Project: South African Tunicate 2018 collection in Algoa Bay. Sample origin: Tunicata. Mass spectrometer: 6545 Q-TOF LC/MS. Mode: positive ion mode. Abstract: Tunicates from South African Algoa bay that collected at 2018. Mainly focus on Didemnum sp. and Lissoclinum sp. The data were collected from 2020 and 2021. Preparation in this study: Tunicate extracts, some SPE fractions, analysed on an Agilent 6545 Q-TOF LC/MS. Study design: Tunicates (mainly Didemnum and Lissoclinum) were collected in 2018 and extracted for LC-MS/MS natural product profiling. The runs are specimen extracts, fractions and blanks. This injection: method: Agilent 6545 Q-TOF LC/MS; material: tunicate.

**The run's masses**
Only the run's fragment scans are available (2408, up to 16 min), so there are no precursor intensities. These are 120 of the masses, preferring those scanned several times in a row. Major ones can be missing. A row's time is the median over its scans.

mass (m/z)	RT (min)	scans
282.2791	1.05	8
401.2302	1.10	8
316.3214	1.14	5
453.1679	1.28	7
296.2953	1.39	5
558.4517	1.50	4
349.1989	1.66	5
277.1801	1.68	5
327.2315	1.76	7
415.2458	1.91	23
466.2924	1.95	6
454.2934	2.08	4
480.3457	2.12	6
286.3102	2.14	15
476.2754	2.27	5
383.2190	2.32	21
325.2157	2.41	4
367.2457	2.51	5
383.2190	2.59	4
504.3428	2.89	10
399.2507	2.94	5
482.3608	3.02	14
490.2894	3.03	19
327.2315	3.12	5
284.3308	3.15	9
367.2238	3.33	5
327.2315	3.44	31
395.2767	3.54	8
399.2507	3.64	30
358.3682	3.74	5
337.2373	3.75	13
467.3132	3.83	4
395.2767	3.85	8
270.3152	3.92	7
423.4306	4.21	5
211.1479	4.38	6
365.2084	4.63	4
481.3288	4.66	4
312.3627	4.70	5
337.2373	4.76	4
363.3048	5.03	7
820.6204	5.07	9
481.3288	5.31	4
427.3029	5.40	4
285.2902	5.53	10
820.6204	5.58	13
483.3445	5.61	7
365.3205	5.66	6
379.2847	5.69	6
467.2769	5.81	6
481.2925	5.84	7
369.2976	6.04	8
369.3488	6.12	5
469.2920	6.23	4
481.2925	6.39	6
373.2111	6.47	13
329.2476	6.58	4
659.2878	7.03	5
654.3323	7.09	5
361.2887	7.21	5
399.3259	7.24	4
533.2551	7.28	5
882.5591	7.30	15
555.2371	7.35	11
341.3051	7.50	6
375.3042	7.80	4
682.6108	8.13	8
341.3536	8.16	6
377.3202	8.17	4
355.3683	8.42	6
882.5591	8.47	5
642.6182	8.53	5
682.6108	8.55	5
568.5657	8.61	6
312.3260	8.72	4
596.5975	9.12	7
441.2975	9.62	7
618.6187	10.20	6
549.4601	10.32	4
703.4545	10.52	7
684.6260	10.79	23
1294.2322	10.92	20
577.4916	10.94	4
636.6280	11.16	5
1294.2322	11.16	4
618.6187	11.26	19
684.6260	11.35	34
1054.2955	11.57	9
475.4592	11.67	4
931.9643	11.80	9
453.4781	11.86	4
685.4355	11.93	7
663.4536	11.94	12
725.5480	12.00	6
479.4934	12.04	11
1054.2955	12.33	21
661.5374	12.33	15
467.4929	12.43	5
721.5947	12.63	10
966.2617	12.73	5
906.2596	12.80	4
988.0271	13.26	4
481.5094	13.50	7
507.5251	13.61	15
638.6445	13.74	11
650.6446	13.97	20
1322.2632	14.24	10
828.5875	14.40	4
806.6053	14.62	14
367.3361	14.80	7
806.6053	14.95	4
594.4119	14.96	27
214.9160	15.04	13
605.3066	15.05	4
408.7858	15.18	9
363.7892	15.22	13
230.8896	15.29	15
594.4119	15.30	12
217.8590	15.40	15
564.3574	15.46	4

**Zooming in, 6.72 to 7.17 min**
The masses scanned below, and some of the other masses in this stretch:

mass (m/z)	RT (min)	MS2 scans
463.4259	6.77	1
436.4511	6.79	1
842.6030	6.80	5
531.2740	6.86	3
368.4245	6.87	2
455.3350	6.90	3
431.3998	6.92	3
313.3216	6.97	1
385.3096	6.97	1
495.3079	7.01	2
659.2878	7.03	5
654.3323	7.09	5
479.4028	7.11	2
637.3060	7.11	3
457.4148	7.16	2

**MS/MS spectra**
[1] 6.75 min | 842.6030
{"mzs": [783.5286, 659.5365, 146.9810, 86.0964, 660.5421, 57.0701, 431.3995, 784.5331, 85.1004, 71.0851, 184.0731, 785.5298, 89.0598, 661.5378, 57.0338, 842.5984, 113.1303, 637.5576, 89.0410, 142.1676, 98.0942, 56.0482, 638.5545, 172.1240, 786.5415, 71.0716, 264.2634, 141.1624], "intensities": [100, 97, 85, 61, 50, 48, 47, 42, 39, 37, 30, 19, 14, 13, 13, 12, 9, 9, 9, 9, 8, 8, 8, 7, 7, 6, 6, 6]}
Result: C48H86NNaO7P+; most likely C48H86NO7P as [M+Na]+. No structure assigned. (p = 0.92). Class: Glycerophospholipids.
Assigned peaks:
842.5984 = C48H86NNaO7P+ (precursor)
786.5415 = C44H78NNaO7P+
785.5298 = C44H77NNaO7P+•
783.5286 = C45H77NaO7P+
660.5421 = C39H76NNaO3P+
146.9810 = C2H5NaO4P+
86.0964 = C5H12N+
85.1004 = C6H13+
71.0851 = C5H11+
57.0701 = C4H9+
57.0338 = C3H5O+

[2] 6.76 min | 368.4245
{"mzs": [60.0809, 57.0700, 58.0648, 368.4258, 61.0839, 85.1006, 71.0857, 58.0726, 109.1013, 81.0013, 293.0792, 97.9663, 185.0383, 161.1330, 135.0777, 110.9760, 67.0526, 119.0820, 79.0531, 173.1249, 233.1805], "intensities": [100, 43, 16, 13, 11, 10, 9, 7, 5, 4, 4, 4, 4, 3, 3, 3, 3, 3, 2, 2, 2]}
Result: C25H54N+; most likely C25H54N as [M]+. No structure assigned. (p = 0.92). Class: Organonitrogen compounds.
Structure candidates for C25H54N [M]+, most likely first:
docosyl(trimethyl)azanium, CCCCCCCCCCCCCCCCCCCCCC[N+](C)(C)C (0.62)
not listed (0.38)
Assigned peaks:
368.4258 = C25H54N+ (precursor)
85.1006 = C6H13+
71.0857 = C5H11+
60.0809 = C3H10N+
58.0648 = C3H8N+
57.0700 = C4H9+

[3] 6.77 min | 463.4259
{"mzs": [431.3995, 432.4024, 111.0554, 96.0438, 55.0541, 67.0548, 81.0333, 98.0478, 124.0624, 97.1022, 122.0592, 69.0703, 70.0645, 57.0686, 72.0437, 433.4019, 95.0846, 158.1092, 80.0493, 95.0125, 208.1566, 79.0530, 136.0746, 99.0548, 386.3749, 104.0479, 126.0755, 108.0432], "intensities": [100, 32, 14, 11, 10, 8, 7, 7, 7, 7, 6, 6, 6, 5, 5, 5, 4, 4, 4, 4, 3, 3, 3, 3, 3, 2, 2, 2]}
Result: Precursor loses CH4O to 431.3995. Small ions: 111.0554 C5H7N2O+, 72.0437 C3H6NO+, 70.0645 C4H8N+, 69.0703 C5H9+, 67.0548 C5H7+, 55.0541 C4H7+.

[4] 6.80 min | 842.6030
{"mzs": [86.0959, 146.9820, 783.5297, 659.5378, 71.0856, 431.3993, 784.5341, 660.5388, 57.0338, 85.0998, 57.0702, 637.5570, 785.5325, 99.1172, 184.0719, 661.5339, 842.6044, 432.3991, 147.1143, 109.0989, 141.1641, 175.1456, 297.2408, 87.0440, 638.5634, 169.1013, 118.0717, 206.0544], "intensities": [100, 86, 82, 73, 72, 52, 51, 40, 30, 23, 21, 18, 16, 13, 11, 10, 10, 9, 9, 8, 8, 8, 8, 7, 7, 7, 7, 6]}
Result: C48H86NNaO7P+; most likely C48H86NO7P as [M+Na]+. No structure assigned. (p = 0.92). Class: Glycerophospholipids.
Assigned peaks:
842.6044 = C48H86NNaO7P+ (precursor)
784.5341 = C45H78NaO7P+•
783.5297 = C45H77NaO7P+
637.5570 = C43H73O3+
206.0544 = C5H14NNaO4P+
169.1013 = C13H13+
146.9820 = C2H5NaO4P+
141.1641 = C10H21+
99.1172 = C7H15+
87.0440 = C4H7O2+
86.0959 = C5H12N+
71.0856 = C5H11+
57.0702 = C4H9+
57.0338 = C3H5O+

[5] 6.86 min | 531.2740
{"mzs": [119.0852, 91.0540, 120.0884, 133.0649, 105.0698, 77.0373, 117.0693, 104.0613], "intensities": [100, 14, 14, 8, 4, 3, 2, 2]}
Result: Small ions: 119.0852 C9H11+, 91.0540 C7H7+.

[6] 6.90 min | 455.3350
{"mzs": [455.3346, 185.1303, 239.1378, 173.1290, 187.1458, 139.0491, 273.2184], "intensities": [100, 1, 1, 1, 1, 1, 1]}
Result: Ion formula probably C24H48NaO6+. A better scan would help confirm this. (p = 0.77).
Structure candidates for C24H48O6 [M+Na]+, most likely first:
3-(2,3-Dihydroxypropoxy)-2-hydroxypropyl stearate, CCCCCCCCCCCCCCCCCC(=O)OCC(O)COCC(O)CO (0.13)
2-(hydroxymethyl)-6-(16-methylheptadecoxy)oxane-3,4,5-triol, CC(C)CCCCCCCCCCCCCCCOC1OC(CO)C(O)C(O)C1O (0.05)
not listed (0.82)

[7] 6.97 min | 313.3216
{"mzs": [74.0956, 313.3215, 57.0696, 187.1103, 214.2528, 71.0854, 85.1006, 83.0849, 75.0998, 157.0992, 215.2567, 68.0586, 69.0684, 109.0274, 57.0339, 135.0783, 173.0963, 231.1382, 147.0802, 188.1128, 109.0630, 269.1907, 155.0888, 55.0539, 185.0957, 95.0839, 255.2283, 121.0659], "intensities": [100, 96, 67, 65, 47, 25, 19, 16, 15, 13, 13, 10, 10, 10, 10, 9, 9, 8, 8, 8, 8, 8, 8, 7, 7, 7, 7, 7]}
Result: C19H41N2O+; most likely C19H40N2O as [M+H]+. No structure assigned. (p = 0.90).
Structure candidates for C19H40N2O [M+H]+, most likely first:
1-butyl-3-tetradecylurea, CCCCCCCCCCCCCCNC(=O)NCCCC (0.15)
not listed (0.85)
Assigned peaks:
313.3215 = C19H41N2O+ (precursor)
214.2528 = C14H32N+
85.1006 = C6H13+
83.0849 = C6H11+
74.0956 = C4H12N+
71.0854 = C5H11+
57.0696 = C4H9+
57.0339 = C3H5O+
55.0539 = C4H7+

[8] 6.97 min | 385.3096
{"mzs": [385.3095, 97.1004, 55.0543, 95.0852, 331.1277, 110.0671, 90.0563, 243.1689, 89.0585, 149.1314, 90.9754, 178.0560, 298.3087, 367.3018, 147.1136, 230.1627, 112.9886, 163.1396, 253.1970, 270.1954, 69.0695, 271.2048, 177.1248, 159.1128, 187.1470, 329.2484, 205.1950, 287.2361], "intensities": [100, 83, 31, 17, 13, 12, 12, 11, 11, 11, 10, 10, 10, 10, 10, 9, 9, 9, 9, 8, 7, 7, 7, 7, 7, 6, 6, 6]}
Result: Ion formula probably C26H41O2+.

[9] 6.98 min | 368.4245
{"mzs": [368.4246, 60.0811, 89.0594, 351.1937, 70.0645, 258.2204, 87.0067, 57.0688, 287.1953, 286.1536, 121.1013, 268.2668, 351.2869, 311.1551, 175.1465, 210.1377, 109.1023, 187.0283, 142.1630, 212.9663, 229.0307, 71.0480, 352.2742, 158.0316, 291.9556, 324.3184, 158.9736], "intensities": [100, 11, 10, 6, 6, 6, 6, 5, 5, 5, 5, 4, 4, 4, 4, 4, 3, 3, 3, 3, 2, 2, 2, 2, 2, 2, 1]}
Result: Ion formula probably C25H54N+.

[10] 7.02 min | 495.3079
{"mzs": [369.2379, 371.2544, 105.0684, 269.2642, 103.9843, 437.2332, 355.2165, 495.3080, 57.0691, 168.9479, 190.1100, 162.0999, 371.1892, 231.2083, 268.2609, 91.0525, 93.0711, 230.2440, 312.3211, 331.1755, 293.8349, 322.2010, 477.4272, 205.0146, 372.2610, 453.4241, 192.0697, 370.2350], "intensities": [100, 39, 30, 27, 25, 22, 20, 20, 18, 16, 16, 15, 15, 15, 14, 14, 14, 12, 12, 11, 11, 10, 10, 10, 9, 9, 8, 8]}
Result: Small ions: 57.0691 C4H9+.

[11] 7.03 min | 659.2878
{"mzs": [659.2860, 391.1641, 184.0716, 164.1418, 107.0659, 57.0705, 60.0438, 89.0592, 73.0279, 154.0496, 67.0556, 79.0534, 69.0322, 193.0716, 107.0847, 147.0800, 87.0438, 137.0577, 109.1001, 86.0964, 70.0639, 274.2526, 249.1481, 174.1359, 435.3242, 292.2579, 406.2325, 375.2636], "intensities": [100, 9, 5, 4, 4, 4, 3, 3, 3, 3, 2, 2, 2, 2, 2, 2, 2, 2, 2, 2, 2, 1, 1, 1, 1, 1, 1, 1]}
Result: Small ions: 107.0847 C8H11+, 89.0592 C4H9O2+, 87.0438 C4H7O2+, 86.0964 C5H12N+, 79.0534 C6H7+, 73.0279 C3H5O2+, 60.0438 C2H6NO+, 57.0705 C4H9+.

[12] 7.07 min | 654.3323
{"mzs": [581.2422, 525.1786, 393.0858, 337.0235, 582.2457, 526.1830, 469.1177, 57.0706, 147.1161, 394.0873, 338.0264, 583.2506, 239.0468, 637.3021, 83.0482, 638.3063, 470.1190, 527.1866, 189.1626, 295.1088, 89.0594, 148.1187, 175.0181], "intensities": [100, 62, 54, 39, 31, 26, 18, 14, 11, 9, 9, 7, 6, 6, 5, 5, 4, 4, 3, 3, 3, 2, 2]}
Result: Tentatively CC(C)(C)c1ccc(OP2(=O)OCC3(CO2)COP(=O)(Oc2ccc(C(C)(C)C)cc2C(C)(C)C)OC3)c(C(C)(C)C)c1 (C33H50O8P2, [M+NH4]+). (p = 0.69).
Structure candidates for C33H50O8P2 [M+NH4]+, most likely first:
CC(C)(C)c1ccc(OP2(=O)OCC3(CO2)COP(=O)(Oc2ccc(C(C)(C)C)cc2C(C)(C)C)OC3)c(C(C)(C)C)c1 (0.69)
not listed (0.31)
Assigned peaks:
637.3021 = C33H51O8P2+
581.2422 = C29H43O8P2+
525.1786 = C25H35O8P2+
469.1177 = C21H27O8P2+
393.0858 = C15H23O8P2+
337.0235 = C11H15O8P2+
239.0468 = C11H12O4P+
147.1161 = C11H15+
83.0482 = C5H7O+
57.0706 = C4H9+

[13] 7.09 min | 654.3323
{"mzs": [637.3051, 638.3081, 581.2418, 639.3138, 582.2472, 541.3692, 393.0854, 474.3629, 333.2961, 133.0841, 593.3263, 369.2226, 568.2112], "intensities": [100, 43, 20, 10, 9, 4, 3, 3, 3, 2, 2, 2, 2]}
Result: C33H54NO8P2+; most likely C33H50O8P2 as [M+NH4]+. No structure assigned. A better scan would help confirm this. (p = 0.70).
Structure candidates for C33H50O8P2 [M+NH4]+, most likely first:
CC(C)(C)c1ccc(OP2(=O)OCC3(CO2)COP(=O)(Oc2ccc(C(C)(C)C)cc2C(C)(C)C)OC3)c(C(C)(C)C)c1 (0.29)
not listed (0.71)
Assigned peaks:
637.3051 = C33H51O8P2+
581.2418 = C29H43O8P2+

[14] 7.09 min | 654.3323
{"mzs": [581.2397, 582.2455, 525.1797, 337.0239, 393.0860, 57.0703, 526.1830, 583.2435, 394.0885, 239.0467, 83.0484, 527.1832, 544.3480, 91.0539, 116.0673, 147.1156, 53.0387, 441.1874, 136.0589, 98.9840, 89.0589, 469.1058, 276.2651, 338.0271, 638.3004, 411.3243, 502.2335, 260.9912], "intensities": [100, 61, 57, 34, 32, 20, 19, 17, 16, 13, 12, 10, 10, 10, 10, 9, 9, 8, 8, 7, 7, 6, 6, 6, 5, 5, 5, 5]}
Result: C33H54NO8P2+; most likely C33H50O8P2 as [M+NH4]+. No structure assigned. (p = 0.73).
Structure candidates for C33H50O8P2 [M+NH4]+, most likely first:
CC(C)(C)c1ccc(OP2(=O)OCC3(CO2)COP(=O)(Oc2ccc(C(C)(C)C)cc2C(C)(C)C)OC3)c(C(C)(C)C)c1 (0.46)
not listed (0.54)
Assigned peaks:
638.3004 = C32H50NO8P2+
581.2397 = C29H43O8P2+
525.1797 = C25H35O8P2+
393.0860 = C15H23O8P2+
260.9912 = C5H11O8P2+
239.0467 = C11H12O4P+
98.9840 = H4O4P+
91.0539 = C7H7+
83.0484 = C5H7O+
57.0703 = C4H9+
53.0387 = C4H5+

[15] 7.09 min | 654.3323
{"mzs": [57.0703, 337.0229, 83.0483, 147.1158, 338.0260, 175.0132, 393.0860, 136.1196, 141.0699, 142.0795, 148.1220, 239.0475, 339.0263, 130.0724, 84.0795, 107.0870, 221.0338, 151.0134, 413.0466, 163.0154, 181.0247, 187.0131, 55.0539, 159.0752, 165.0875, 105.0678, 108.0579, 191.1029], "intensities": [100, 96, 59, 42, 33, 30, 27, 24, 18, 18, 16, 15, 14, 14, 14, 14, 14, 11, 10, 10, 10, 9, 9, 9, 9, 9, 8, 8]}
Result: C33H54NO8P2+; most likely C33H50O8P2 as [M+NH4]+. No structure assigned. (p = 0.71).
Structure candidates for C33H50O8P2 [M+NH4]+, most likely first:
CC(C)(C)c1ccc(OP2(=O)OCC3(CO2)COP(=O)(Oc2ccc(C(C)(C)C)cc2C(C)(C)C)OC3)c(C(C)(C)C)c1 (0.41)
not listed (0.59)
Assigned peaks:
393.0860 = C15H23O8P2+
337.0229 = C11H15O8P2+
239.0475 = C11H12O4P+
221.0338 = C4H15O6P2+
163.0154 = C5H8O4P+
147.1158 = C11H15+
141.0699 = C11H9+
83.0483 = C5H7O+
57.0703 = C4H9+
55.0539 = C4H7+

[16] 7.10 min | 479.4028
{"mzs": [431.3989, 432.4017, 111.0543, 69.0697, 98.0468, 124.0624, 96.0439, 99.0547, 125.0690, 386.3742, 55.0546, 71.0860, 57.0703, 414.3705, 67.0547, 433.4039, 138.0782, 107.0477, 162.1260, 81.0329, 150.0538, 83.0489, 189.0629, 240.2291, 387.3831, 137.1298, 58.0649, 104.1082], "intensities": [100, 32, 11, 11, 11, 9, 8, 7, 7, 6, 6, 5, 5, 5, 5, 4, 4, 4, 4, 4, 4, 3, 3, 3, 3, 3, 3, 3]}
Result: Precursor loses CH4S to 431.3989. Small ions: 99.0547 C4H7N2O+, 71.0860 C5H11+, 69.0697 C5H9+, 57.0703 C4H9+, 55.0546 C4H7+.

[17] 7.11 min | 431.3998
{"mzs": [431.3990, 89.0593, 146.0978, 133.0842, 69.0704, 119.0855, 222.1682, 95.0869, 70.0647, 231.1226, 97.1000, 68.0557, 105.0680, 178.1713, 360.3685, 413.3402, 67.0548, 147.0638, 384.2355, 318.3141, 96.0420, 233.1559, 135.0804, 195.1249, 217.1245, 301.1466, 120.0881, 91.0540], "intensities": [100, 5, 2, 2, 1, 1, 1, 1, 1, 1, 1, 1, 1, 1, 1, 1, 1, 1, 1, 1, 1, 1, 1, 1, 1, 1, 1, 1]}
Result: Small ions: 119.0855 C9H11+, 91.0540 C7H7+, 89.0593 C4H9O2+, 70.0647 C4H8N+, 69.0704 C5H9+, 67.0548 C5H7+.

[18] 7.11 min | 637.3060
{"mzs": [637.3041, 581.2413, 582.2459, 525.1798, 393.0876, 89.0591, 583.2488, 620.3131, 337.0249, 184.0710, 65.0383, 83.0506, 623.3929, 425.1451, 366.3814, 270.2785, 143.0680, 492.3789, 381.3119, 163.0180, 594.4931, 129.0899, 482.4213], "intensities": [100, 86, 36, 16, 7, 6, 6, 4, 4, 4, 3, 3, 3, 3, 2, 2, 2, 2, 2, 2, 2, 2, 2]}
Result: Comes out with scan 12, and together they fit one molecule, C33H50O8P2, as [M+NH4]+ there and [M+H]+ here. Tentatively CC(C)(C)c1ccc(OP2(=O)OCC3(CO2)COP(=O)(Oc2ccc(C(C)(C)C)cc2C(C)(C)C)OC3)c(C(C)(C)C)c1 (C33H50O8P2, [M+H]+). A better scan would help confirm this. (p = 0.60).
Structure candidates for C33H50O8P2 [M+H]+, most likely first:
CC(C)(C)c1ccc(OP2(=O)OCC3(CO2)COP(=O)(Oc2ccc(C(C)(C)C)cc2C(C)(C)C)OC3)c(C(C)(C)C)c1 (0.60)
not listed (0.40)
Assigned peaks:
637.3041 = C33H51O8P2+ (precursor)
581.2413 = C29H43O8P2+
525.1798 = C25H35O8P2+
393.0876 = C15H23O8P2+

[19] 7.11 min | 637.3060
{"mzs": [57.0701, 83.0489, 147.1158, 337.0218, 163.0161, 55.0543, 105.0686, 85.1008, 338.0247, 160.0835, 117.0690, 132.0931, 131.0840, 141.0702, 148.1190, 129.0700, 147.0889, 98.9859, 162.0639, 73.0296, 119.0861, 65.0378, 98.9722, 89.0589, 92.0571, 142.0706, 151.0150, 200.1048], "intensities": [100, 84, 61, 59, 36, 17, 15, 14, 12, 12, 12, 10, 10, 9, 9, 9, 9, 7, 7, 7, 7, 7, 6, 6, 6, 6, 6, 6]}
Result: Elutes with scan 12, and together they fit one molecule, C33H50O8P2, as [M+NH4]+ there and [M+H]+ here. Tentatively CC(C)(C)c1ccc(OP2(=O)OCC3(CO2)COP(=O)(Oc2ccc(C(C)(C)C)cc2C(C)(C)C)OC3)c(C(C)(C)C)c1 (C33H50O8P2, [M+H]+). A better scan would help confirm this. (p = 0.60).
Structure candidates for C33H50O8P2 [M+H]+, most likely first:
CC(C)(C)c1ccc(OP2(=O)OCC3(CO2)COP(=O)(Oc2ccc(C(C)(C)C)cc2C(C)(C)C)OC3)c(C(C)(C)C)c1 (0.60)
not listed (0.40)
Assigned peaks:
163.0161 = C5H8O4P+
151.0150 = C4H8O4P+
147.1158 = C11H15+
141.0702 = C11H9+
132.0931 = C10H12+•
129.0700 = C10H9+
119.0861 = C9H11+
117.0690 = C9H9+
85.1008 = C6H13+
83.0489 = C5H7O+
65.0378 = C5H5+
57.0701 = C4H9+
55.0543 = C4H7+

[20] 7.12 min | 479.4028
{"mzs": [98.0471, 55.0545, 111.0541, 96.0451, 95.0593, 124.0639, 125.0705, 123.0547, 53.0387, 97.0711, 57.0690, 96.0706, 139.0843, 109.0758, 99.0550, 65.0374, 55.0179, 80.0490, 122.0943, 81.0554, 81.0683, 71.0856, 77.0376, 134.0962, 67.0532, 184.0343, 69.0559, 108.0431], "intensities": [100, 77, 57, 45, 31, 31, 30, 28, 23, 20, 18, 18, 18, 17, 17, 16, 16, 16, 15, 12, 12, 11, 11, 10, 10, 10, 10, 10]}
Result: Small ions: 134.0962 C9H12N+, 109.0758 C6H9N2+, 99.0550 C4H7N2O+, 96.0451 C5H6NO+, 80.0490 C5H6N+, 77.0376 C6H5+, 71.0856 C5H11+, 57.0690 C4H9+, 55.0545 C4H7+, 55.0179 C3H3O+, 53.0387 C4H5+.

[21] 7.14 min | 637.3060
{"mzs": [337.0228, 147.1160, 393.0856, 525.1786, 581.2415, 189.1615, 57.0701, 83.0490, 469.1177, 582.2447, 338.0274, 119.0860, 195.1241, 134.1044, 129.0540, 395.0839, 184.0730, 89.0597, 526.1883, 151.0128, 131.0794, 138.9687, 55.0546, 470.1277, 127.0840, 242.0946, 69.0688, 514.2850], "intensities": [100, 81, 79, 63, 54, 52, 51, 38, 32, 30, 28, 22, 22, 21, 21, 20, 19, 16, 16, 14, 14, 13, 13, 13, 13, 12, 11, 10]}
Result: Elutes with scan 12, and together they fit one molecule, C33H50O8P2, as [M+NH4]+ there and [M+H]+ here. So this ion is probably C33H51O8P2+.
Structure candidates for C33H50O8P2 [M+H]+, most likely first:
CC(C)(C)c1ccc(OP2(=O)OCC3(CO2)COP(=O)(Oc2ccc(C(C)(C)C)cc2C(C)(C)C)OC3)c(C(C)(C)C)c1 (0.35)
not listed (0.65)
Assigned peaks:
581.2415 = C29H43O8P2+
526.1883 = C25H36O8P2+•
525.1786 = C25H35O8P2+
514.2850 = C30H43O5P+•
470.1277 = C21H28O8P2+•
469.1177 = C21H27O8P2+
393.0856 = C15H23O8P2+
337.0228 = C11H15O8P2+
242.0946 = C15H14O3+•
147.1160 = C11H15+
129.0540 = C6H9O3+
119.0860 = C9H11+
83.0490 = C5H7O+
57.0701 = C4H9+
55.0546 = C4H7+

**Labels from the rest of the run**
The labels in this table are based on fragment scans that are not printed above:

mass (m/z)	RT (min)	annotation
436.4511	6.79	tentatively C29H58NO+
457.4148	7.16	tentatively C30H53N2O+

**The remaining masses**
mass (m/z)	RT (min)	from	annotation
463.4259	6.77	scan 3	no label
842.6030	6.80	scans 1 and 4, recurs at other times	probably C48H86NO7P [M+Na]+ (perhaps background, or a peak's tail)
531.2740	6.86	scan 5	no label
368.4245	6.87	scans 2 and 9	probably C25H54N [M]+
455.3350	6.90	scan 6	tentatively C24H48NaO6+
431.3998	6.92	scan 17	no label
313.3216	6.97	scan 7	probably C19H40N2O [M+H]+
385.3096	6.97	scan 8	tentatively C26H41O2+
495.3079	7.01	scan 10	no label
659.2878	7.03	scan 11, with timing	probably [M+Na]+ of the molecule that gives 637.3060 (C33H50O8P2), usually a lab contaminant
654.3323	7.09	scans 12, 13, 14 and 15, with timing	probably [M+NH4]+ of the molecule that gives 637.3060 (C33H50O8P2), usually a lab contaminant
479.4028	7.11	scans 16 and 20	no label
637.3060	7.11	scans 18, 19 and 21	tentatively CC(C)(C)c1ccc(OP2(=O)OCC3(CO2)COP(=O)(Oc2ccc(C(C)(C)C)cc2C(C)(C)C)OC3)c(C(C)(C)C)c1, C33H50O8P2 [M+H]+, usually a lab contaminant

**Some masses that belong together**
- At 7.11 min, 3 masses probably come from one molecule, tentatively CC(C)(C)c1ccc(OP2(=O)OCC3(CO2)COP(=O)(Oc2ccc(C(C)(C)C)cc2C(C)(C)C)OC3)c(C(C)(C)C)c1 (C33H50O8P2), usually a lab contaminant: 637.3060 [M+H]+, 659.2878 [M+Na]+ and 654.3323 [M+NH4]+.